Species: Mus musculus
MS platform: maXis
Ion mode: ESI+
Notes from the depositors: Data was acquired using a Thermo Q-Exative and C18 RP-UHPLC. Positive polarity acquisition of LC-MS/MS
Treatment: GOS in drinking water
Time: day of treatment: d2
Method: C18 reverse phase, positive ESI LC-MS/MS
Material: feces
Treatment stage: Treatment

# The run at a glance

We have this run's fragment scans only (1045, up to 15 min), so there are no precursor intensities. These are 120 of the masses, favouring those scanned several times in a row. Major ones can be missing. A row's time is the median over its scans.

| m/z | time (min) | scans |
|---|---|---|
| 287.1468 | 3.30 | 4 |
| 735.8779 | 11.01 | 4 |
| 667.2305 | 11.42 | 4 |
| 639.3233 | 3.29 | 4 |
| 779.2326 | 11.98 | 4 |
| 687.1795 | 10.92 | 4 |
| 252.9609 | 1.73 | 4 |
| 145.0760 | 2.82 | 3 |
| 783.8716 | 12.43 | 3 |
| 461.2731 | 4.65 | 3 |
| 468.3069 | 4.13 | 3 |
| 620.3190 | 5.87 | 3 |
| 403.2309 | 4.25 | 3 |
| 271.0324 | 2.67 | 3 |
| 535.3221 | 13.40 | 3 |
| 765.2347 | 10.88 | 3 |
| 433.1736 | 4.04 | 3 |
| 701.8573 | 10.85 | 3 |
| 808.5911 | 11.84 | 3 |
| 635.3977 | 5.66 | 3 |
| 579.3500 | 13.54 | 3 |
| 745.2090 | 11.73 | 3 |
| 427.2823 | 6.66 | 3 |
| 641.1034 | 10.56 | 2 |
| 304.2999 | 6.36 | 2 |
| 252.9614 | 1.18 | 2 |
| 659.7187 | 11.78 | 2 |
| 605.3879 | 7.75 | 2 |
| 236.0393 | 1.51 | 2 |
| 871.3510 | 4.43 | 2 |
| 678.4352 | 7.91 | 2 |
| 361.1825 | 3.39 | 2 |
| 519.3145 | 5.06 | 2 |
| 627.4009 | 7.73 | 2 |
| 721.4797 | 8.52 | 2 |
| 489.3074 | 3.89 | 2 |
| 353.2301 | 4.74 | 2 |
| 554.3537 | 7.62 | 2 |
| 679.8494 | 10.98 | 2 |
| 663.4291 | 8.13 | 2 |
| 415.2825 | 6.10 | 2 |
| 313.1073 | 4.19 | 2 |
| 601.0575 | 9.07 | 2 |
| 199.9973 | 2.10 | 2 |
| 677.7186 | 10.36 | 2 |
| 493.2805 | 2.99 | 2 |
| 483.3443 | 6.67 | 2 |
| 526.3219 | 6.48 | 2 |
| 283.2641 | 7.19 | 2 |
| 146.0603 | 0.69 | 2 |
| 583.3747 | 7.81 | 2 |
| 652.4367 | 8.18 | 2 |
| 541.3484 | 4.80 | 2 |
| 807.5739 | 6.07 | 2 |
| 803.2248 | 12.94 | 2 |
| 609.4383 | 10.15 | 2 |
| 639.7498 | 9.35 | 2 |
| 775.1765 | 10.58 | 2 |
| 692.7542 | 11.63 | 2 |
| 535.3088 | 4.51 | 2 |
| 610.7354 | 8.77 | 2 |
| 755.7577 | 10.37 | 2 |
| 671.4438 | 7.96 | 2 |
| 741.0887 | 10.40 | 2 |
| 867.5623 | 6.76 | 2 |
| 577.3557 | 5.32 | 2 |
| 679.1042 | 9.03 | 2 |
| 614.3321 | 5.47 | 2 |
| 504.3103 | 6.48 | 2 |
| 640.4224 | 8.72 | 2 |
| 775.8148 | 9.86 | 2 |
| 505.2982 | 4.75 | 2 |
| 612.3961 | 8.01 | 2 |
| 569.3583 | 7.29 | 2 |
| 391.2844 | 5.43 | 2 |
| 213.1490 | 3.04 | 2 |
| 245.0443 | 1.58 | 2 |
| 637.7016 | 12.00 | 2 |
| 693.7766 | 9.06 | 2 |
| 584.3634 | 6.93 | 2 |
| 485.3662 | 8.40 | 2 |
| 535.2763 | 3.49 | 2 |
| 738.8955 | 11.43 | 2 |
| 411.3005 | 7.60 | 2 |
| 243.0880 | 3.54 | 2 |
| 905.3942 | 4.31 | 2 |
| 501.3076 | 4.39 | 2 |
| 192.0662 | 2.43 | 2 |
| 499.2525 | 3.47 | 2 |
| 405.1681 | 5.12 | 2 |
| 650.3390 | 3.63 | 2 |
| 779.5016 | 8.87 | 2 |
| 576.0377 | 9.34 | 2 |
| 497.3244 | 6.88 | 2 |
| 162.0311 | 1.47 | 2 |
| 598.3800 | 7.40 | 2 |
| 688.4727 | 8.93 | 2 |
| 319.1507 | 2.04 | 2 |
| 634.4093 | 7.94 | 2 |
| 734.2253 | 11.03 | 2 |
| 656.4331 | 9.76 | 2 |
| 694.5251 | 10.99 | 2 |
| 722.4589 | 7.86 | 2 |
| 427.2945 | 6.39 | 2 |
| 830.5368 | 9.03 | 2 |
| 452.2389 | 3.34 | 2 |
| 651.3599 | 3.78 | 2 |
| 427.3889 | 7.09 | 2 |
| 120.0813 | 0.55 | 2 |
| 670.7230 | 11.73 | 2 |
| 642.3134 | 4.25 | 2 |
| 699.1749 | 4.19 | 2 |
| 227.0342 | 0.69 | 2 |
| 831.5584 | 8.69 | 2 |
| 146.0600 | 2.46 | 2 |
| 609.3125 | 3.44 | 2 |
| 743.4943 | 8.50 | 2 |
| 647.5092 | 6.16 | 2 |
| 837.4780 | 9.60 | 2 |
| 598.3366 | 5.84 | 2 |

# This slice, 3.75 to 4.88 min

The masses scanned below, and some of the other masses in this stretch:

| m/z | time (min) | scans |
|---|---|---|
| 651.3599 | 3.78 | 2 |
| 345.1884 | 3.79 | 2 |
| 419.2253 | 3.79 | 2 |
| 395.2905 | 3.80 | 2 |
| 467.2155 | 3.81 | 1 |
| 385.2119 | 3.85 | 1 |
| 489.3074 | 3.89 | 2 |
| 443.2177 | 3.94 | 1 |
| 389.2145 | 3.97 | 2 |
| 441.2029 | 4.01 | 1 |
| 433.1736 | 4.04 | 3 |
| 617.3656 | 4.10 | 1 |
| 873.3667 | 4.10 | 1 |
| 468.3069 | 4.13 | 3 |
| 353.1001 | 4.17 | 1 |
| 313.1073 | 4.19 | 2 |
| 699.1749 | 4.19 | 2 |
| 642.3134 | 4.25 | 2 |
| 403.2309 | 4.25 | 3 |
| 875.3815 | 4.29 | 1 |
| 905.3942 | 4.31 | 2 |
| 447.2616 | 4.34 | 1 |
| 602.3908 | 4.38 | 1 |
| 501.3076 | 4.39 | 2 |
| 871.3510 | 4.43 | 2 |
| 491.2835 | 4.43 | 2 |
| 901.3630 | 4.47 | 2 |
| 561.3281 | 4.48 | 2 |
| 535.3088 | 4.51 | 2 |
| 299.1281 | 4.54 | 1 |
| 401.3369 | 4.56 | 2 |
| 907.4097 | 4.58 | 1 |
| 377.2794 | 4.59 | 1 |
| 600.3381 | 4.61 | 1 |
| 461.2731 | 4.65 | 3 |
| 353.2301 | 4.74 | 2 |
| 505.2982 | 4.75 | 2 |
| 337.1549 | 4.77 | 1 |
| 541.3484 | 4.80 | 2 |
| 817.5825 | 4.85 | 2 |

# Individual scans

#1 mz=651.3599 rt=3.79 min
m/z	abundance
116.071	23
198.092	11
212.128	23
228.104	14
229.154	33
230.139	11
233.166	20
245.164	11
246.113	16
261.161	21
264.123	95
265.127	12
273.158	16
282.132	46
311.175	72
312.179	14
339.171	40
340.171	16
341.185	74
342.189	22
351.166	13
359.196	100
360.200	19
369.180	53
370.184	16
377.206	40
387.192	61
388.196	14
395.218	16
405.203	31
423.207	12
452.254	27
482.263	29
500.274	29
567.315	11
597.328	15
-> Likely formula C32H50N4O10 ([M+H]+, ion C32H51N4O10+). (p = 0.94).
Possible structures for C32H50N4O10 [M+H]+ (probability):
  18% CC(C)CC(NC(=O)C(Cc1ccccc1)NCC(=O)C(O)C(O)C(O)CO)C(=O)NC(CC(C)C)C(=O)N1CCCC1C(=O)O (in silico)
  82% other
Assigned peaks:
  116.071 C5H10NO2+
  198.092 C13H12NO+
  212.128 C11H18NO3+
  229.154 C11H21N2O3+
  230.139 C11H20NO4+
  233.166 C14H21N2O+
  245.164 C15H21N2O+
  246.113 C14H16NO3+
  261.161 C15H21N2O2+
  264.123 C14H18NO4+
  311.175 C19H23N2O2+
  339.171 C20H23N2O3+
  341.185 C20H25N2O3+
  359.196 C20H27N2O4+
  369.180 C21H25N2O4+
  377.206 C20H29N2O5+
  387.192 C21H27N2O5+
  405.203 C21H29N2O6+
  423.207 C16H31N4O9+
  500.274 C27H38N3O6+ loss of C5H13NO4
  597.328 C32H45N4O7+ loss of 3 H2O

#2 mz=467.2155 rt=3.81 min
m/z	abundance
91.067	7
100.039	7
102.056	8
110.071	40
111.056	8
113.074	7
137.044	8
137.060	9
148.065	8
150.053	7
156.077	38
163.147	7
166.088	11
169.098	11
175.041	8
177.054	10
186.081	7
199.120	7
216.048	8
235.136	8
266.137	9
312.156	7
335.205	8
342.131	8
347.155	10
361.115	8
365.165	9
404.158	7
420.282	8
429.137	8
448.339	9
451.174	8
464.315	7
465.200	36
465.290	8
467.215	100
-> Tentative composition C24H32N2NaO6+. Another ion of the same compound would help confirm this. (p = 0.54).
Assigned peaks:
  100.039 C4H6NO2+
  102.056 C4H8NO2+
  111.056 C5H7N2O+
  137.044 C4H9O5+
  137.060 C8H9O2+
  150.053 C6H9NNaO2+
  163.147 C12H19+
  177.054 C10H9O3+
  199.120 C11H16N2Na+
  216.048 C6H11NNaO6+
  312.156 C17H23NNaO3+ loss of C7H9NO3
  342.131 C17H21NNaO5+ loss of C7H11NO
  347.155 C16H24N2NaO5+ loss of C8H8O
  467.215 precursor

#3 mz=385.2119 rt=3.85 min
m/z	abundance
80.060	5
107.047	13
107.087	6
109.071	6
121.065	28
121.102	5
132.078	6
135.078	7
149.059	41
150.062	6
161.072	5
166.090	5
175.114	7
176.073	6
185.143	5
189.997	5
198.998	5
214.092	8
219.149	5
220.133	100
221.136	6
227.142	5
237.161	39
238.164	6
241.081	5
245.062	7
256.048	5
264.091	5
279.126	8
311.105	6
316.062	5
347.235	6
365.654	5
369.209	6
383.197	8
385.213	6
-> Composition C22H29N2O4+; not identified further. (p = 0.99).
Assigned peaks:
  121.065 C8H9O+
  121.102 C9H13+
  149.059 C9H9O2+
  161.072 C9H9N2O+
  219.149 C13H19N2O+ loss of C9H10O3
  220.133 C13H18NO2+ loss of C9H11NO2
  227.142 C16H19O+ loss of C6H10N2O3
  237.161 C13H21N2O2+ loss of C9H8O2
  385.213 precursor

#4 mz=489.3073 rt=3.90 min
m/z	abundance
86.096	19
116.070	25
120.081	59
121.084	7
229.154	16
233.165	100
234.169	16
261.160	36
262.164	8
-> Composition C26H41N4O5+; not identified further. (p = 1.00). Likely class: Polypeptides.
Assigned peaks:
  86.096 C5H12N+
  116.070 C5H10NO2+
  120.081 C8H10N+
  229.154 C11H21N2O3+
  233.165 C14H21N2O+
  261.160 C15H21N2O2+

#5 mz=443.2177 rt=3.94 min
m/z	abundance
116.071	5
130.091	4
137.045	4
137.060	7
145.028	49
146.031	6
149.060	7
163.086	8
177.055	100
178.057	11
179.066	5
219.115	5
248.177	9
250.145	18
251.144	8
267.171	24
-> Composition C24H31N2O6+; not identified further. (p = 0.95). Likely class: Cinnamic acids and derivatives.
Assigned peaks:
  116.071 C5H10NO2+
  137.045 C4H9O5+
  137.060 C8H9O2+
  145.028 C9H5O2+
  149.060 C9H9O2+
  163.086 C9H11N2O+
  177.055 C10H9O3+
  179.066 C5H11N2O5+
  219.115 C17H15+
  250.145 C14H20NO3+ loss of C10H11NO3
  251.144 C18H19O+ loss of C6H12N2O5
  267.171 C14H23N2O3+ loss of C10H8O3

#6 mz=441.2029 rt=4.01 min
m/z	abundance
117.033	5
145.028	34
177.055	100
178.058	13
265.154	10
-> Formula C24H28N2O6, ion [M+H]+. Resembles Diferuloyl putrescine (COc1cc(C=CC(=O)NCCCCNC(=O)C=Cc2ccc(O)c(OC)c2)ccc1O) but not peak for peak; possibly an isomer. Compound class: Benzenoids > Phenols.
Assigned peaks:
  117.033 C8H5O+
  145.028 C9H5O2+
  177.055 C10H9O3+
  265.154 C14H21N2O3+ loss of C10H8O3

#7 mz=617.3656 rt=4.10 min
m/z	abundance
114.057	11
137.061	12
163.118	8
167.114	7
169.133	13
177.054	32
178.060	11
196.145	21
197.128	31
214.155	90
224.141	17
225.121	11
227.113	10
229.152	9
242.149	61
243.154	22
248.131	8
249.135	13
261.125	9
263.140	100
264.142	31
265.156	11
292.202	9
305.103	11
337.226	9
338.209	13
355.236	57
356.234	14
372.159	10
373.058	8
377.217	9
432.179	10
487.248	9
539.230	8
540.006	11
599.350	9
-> Likely formula C31H48N6O7 ([M+H]+, ion C31H49N6O7+). (p = 0.90). Likely class: Polypeptides.
Assigned peaks:
  163.118 C5H15N4O2+
  167.114 C4H15N4O3+
  169.133 C9H17N2O+
  177.054 C10H9O3+
  196.145 C10H18N3O+
  197.128 C10H17N2O2+
  214.155 C10H20N3O2+
  242.149 C11H20N3O3+
  261.125 C14H17N2O3+
  263.140 C14H19N2O3+
  265.156 C14H21N2O3+
  292.202 C16H26N3O2+
  337.226 C22H29N2O+
  356.234 C21H30N3O2+
  432.179 C21H26N3O7+ loss of C10H23N3
  599.350 C31H47N6O6+ loss of H2O

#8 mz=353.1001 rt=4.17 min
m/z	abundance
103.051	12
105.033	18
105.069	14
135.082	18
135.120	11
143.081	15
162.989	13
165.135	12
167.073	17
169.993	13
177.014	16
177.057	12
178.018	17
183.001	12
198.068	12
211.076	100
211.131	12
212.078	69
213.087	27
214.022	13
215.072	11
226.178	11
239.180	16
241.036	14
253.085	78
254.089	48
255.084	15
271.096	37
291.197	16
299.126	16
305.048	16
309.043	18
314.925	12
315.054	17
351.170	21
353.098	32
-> Tentative composition C18H18NaO6+.

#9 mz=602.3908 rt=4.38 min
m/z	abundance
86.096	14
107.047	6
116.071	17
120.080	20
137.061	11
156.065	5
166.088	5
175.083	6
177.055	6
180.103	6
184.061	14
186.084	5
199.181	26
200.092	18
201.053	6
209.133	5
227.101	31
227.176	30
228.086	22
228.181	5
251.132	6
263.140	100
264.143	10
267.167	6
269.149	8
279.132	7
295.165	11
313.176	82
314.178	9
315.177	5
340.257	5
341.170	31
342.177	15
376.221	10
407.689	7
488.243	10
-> Likely formula C32H51N5O6 ([M+H]+, ion C32H52N5O6+). (p = 0.92). Likely class: Polypeptides.
Assigned peaks:
  86.096 C5H12N+
  116.071 C5H10NO2+
  120.080 C8H10N+
  156.065 C7H10NO3+
  175.083 C5H11N4O3+
  177.055 C10H9O3+
  199.181 C11H23N2O+
  209.133 C16H17+
  227.101 C10H15N2O4+
  227.176 C12H23N2O2+
  263.140 C14H19N2O3+
  269.149 C13H21N2O4+
  295.165 C15H23N2O4+
  313.176 C15H25N2O5+
  315.177 C23H23O+
  341.170 C16H25N2O6+
  342.177 C14H24N5O5+

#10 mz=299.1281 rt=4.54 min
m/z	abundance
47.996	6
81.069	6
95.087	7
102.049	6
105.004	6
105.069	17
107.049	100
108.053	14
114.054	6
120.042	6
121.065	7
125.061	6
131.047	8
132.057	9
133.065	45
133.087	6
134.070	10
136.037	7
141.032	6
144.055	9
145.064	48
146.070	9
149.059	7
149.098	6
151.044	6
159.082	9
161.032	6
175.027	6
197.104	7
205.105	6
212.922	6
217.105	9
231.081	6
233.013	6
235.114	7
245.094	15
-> Composition C18H19O4+; not identified further. (p = 1.00).
Possible structures for C18H18O4 [M+H]+ (probability):
  26% Enterolactone, O=C1OCC(Cc2cccc(O)c2)C1Cc1cccc(O)c1
  4% 3,4-bis[(4-hydroxyphenyl)methyl]oxolan-2-one, O=C1OCC(Cc2ccc(O)cc2)C1Cc1ccc(O)cc1
  70% other
Assigned peaks:
  81.069 C6H9+
  95.087 C7H11+
  105.069 C8H9+ loss of C10H10O4
  107.049 C7H7O+ loss of C11H12O3
  121.065 C8H9O+ loss of C10H10O3
  133.065 C9H9O+ loss of C9H10O3
  145.064 C10H9O+ loss of C8H10O3
  149.059 C9H9O2+ loss of C9H10O2
  159.082 C11H11O+ loss of C7H8O3
  231.081 C17H11O+

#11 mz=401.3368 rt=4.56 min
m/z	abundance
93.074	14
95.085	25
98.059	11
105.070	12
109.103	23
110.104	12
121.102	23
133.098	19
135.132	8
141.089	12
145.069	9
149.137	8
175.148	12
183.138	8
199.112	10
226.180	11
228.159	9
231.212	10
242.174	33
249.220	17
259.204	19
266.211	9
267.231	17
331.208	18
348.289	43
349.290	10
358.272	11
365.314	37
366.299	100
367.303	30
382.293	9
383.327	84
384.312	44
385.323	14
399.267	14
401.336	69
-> Likely formula C22H44N2O4 ([M+H]+, ion C22H45N2O4+). (p = 0.94).
Assigned peaks:
  95.085 C7H11+
  105.070 C8H9+
  121.102 C9H13+
  133.098 C5H13N2O2+
  175.148 C13H19+
  183.138 C11H19O2+
  199.112 C14H15O+
  226.180 C13H24NO2+ loss of C9H21NO2
  228.159 C12H22NO3+ loss of C10H23NO
  242.174 C13H24NO3+ loss of C9H21NO
  267.231 C17H31O2+ loss of C5H14N2O2
  348.289 C22H38NO2+ loss of 2 H2O + NH3
  365.314 C22H41N2O2+ loss of 2 H2O
  366.299 C22H40NO3+ loss of H2O + NH3
  383.327 C22H43N2O3+ loss of H2O
  384.312 C22H42NO4+ loss of NH3
  401.336 precursor

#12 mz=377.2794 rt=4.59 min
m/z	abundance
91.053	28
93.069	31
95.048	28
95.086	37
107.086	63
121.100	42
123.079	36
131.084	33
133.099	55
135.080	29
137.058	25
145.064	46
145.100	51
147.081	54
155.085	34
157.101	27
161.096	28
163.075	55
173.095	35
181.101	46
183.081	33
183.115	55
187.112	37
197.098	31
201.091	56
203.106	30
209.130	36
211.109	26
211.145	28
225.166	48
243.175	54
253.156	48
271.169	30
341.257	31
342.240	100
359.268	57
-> Tentative composition C22H37N2O3+. (p = 0.60).
Possible structures for C22H36N2O3 [M+H]+ (probability):
  14% CC(=NO)C1CCC2C3CCC4CC(=NO)CCC4(C)C3C(C)(O)CC12C
  86% other
Assigned peaks:
  91.053 C7H7+
  93.069 C7H9+
  95.048 C6H7O+
  95.086 C7H11+
  107.086 C8H11+
  121.100 C9H13+
  131.084 C10H11+
  135.080 C9H11O+
  145.064 C10H9O+
  145.100 C11H13+
  147.081 C10H11O+
  155.085 C12H11+
  157.101 C12H13+
  161.096 C11H13O+
  163.075 C10H11O2+
  173.095 C12H13O+
  181.101 C14H13+
  183.081 C13H11O+
  187.112 C13H15O+ loss of C9H22N2O2
  201.091 C13H13O2+
  203.106 C13H15O2+ loss of C9H22N2O
  209.130 C11H17N2O2+ loss of C11H20O
  211.109 C10H15N2O3+ loss of C12H22
  211.145 C11H19N2O2+ loss of C11H18O
  243.175 C17H23O+ loss of C5H14N2O2
  253.156 C13H21N2O3+ loss of C9H16
  341.257 C22H33N2O+ loss of 2 H2O
  342.240 C22H32NO2+ loss of H2O + NH3
  359.268 C22H35N2O2+ loss of H2O

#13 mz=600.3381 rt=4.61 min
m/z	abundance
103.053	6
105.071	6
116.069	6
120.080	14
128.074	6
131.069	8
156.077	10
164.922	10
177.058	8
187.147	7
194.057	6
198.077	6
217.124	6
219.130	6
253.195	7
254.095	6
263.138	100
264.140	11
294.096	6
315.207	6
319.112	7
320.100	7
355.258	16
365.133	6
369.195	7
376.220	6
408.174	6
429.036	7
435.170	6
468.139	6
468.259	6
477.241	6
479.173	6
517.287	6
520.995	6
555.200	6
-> Small ions: 116.069 C5H10NO2+, 105.071 C8H9+.

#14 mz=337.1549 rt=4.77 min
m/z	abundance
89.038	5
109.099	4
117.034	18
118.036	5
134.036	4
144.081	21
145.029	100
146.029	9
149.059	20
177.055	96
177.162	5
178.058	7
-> Likely COc1cc(C=CC(=O)NCCc2c[nH]c3ccccc23)ccc1O (C20H20N2O3, [M+H]+). (p = 0.74).
Possible structures for C20H20N2O3 [M+H]+ (probability):
  74% COc1cc(C=CC(=O)NCCc2c[nH]c3ccccc23)ccc1O
  26% other
Assigned peaks:
  89.038 C7H5+
  117.034 C8H5O+
  144.081 C10H10N+ loss of C10H11NO3
  145.029 C9H5O2+ loss of C11H16N2O
  149.059 C9H9O2+ loss of C11H12N2O
  177.055 C10H9O3+ feruloyl acylium

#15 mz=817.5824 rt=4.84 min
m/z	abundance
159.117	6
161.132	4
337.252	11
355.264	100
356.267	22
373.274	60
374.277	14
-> Composition C48H81O10+; not identified further. (p = 1.00).
Assigned peaks:
  159.117 C12H15+
  161.132 C12H17+
  337.252 C24H33O+
  355.264 C24H35O2+
  373.274 C24H37O3+

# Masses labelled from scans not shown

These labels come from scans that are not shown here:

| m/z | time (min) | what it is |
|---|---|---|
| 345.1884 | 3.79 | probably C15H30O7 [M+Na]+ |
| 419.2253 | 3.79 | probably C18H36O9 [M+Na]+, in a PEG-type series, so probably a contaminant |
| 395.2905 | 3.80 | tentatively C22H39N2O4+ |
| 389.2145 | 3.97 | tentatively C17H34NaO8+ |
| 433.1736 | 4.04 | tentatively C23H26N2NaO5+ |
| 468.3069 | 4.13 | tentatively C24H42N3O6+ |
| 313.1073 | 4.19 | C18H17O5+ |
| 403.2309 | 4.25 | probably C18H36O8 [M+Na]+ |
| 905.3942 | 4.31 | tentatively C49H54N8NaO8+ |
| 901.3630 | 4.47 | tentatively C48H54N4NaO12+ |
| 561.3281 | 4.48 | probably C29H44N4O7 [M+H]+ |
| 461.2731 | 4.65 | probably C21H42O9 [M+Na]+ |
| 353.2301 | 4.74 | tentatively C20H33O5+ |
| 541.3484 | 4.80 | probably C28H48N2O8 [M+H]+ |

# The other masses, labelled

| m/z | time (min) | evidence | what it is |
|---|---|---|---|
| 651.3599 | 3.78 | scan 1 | probably C32H50N4O10 [M+H]+ |
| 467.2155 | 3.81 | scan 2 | tentatively C24H32N2NaO6+ |
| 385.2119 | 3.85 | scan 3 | C22H29N2O4+ |
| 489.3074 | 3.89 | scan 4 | C26H41N4O5+ |
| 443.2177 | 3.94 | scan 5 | C24H31N2O6+ |
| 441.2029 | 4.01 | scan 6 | tentatively Diferuloyl putrescine or an isomer, C24H28N2O6 [M+H]+ |
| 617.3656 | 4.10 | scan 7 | probably C31H48N6O7 [M+H]+ |
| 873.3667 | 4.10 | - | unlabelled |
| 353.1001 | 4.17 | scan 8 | tentatively C18H18NaO6+ |
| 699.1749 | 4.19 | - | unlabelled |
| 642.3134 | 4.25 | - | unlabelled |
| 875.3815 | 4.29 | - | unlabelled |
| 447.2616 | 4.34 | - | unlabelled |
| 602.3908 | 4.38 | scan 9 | probably C32H51N5O6 [M+H]+ |
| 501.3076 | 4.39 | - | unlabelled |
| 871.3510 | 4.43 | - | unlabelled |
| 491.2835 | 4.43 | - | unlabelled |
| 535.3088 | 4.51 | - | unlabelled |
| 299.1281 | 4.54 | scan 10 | C18H19O4+ |
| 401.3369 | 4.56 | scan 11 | probably C22H44N2O4 [M+H]+ |
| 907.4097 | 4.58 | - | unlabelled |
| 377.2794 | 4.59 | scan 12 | tentatively C22H37N2O3+ |
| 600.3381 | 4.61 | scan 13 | unlabelled |
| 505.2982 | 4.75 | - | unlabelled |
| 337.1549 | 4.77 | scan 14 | likely COc1cc(C=CC(=O)NCCc2c[nH]c3ccccc23)ccc1O, C20H20N2O3 [M+H]+ |
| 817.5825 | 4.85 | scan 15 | C48H81O10+ |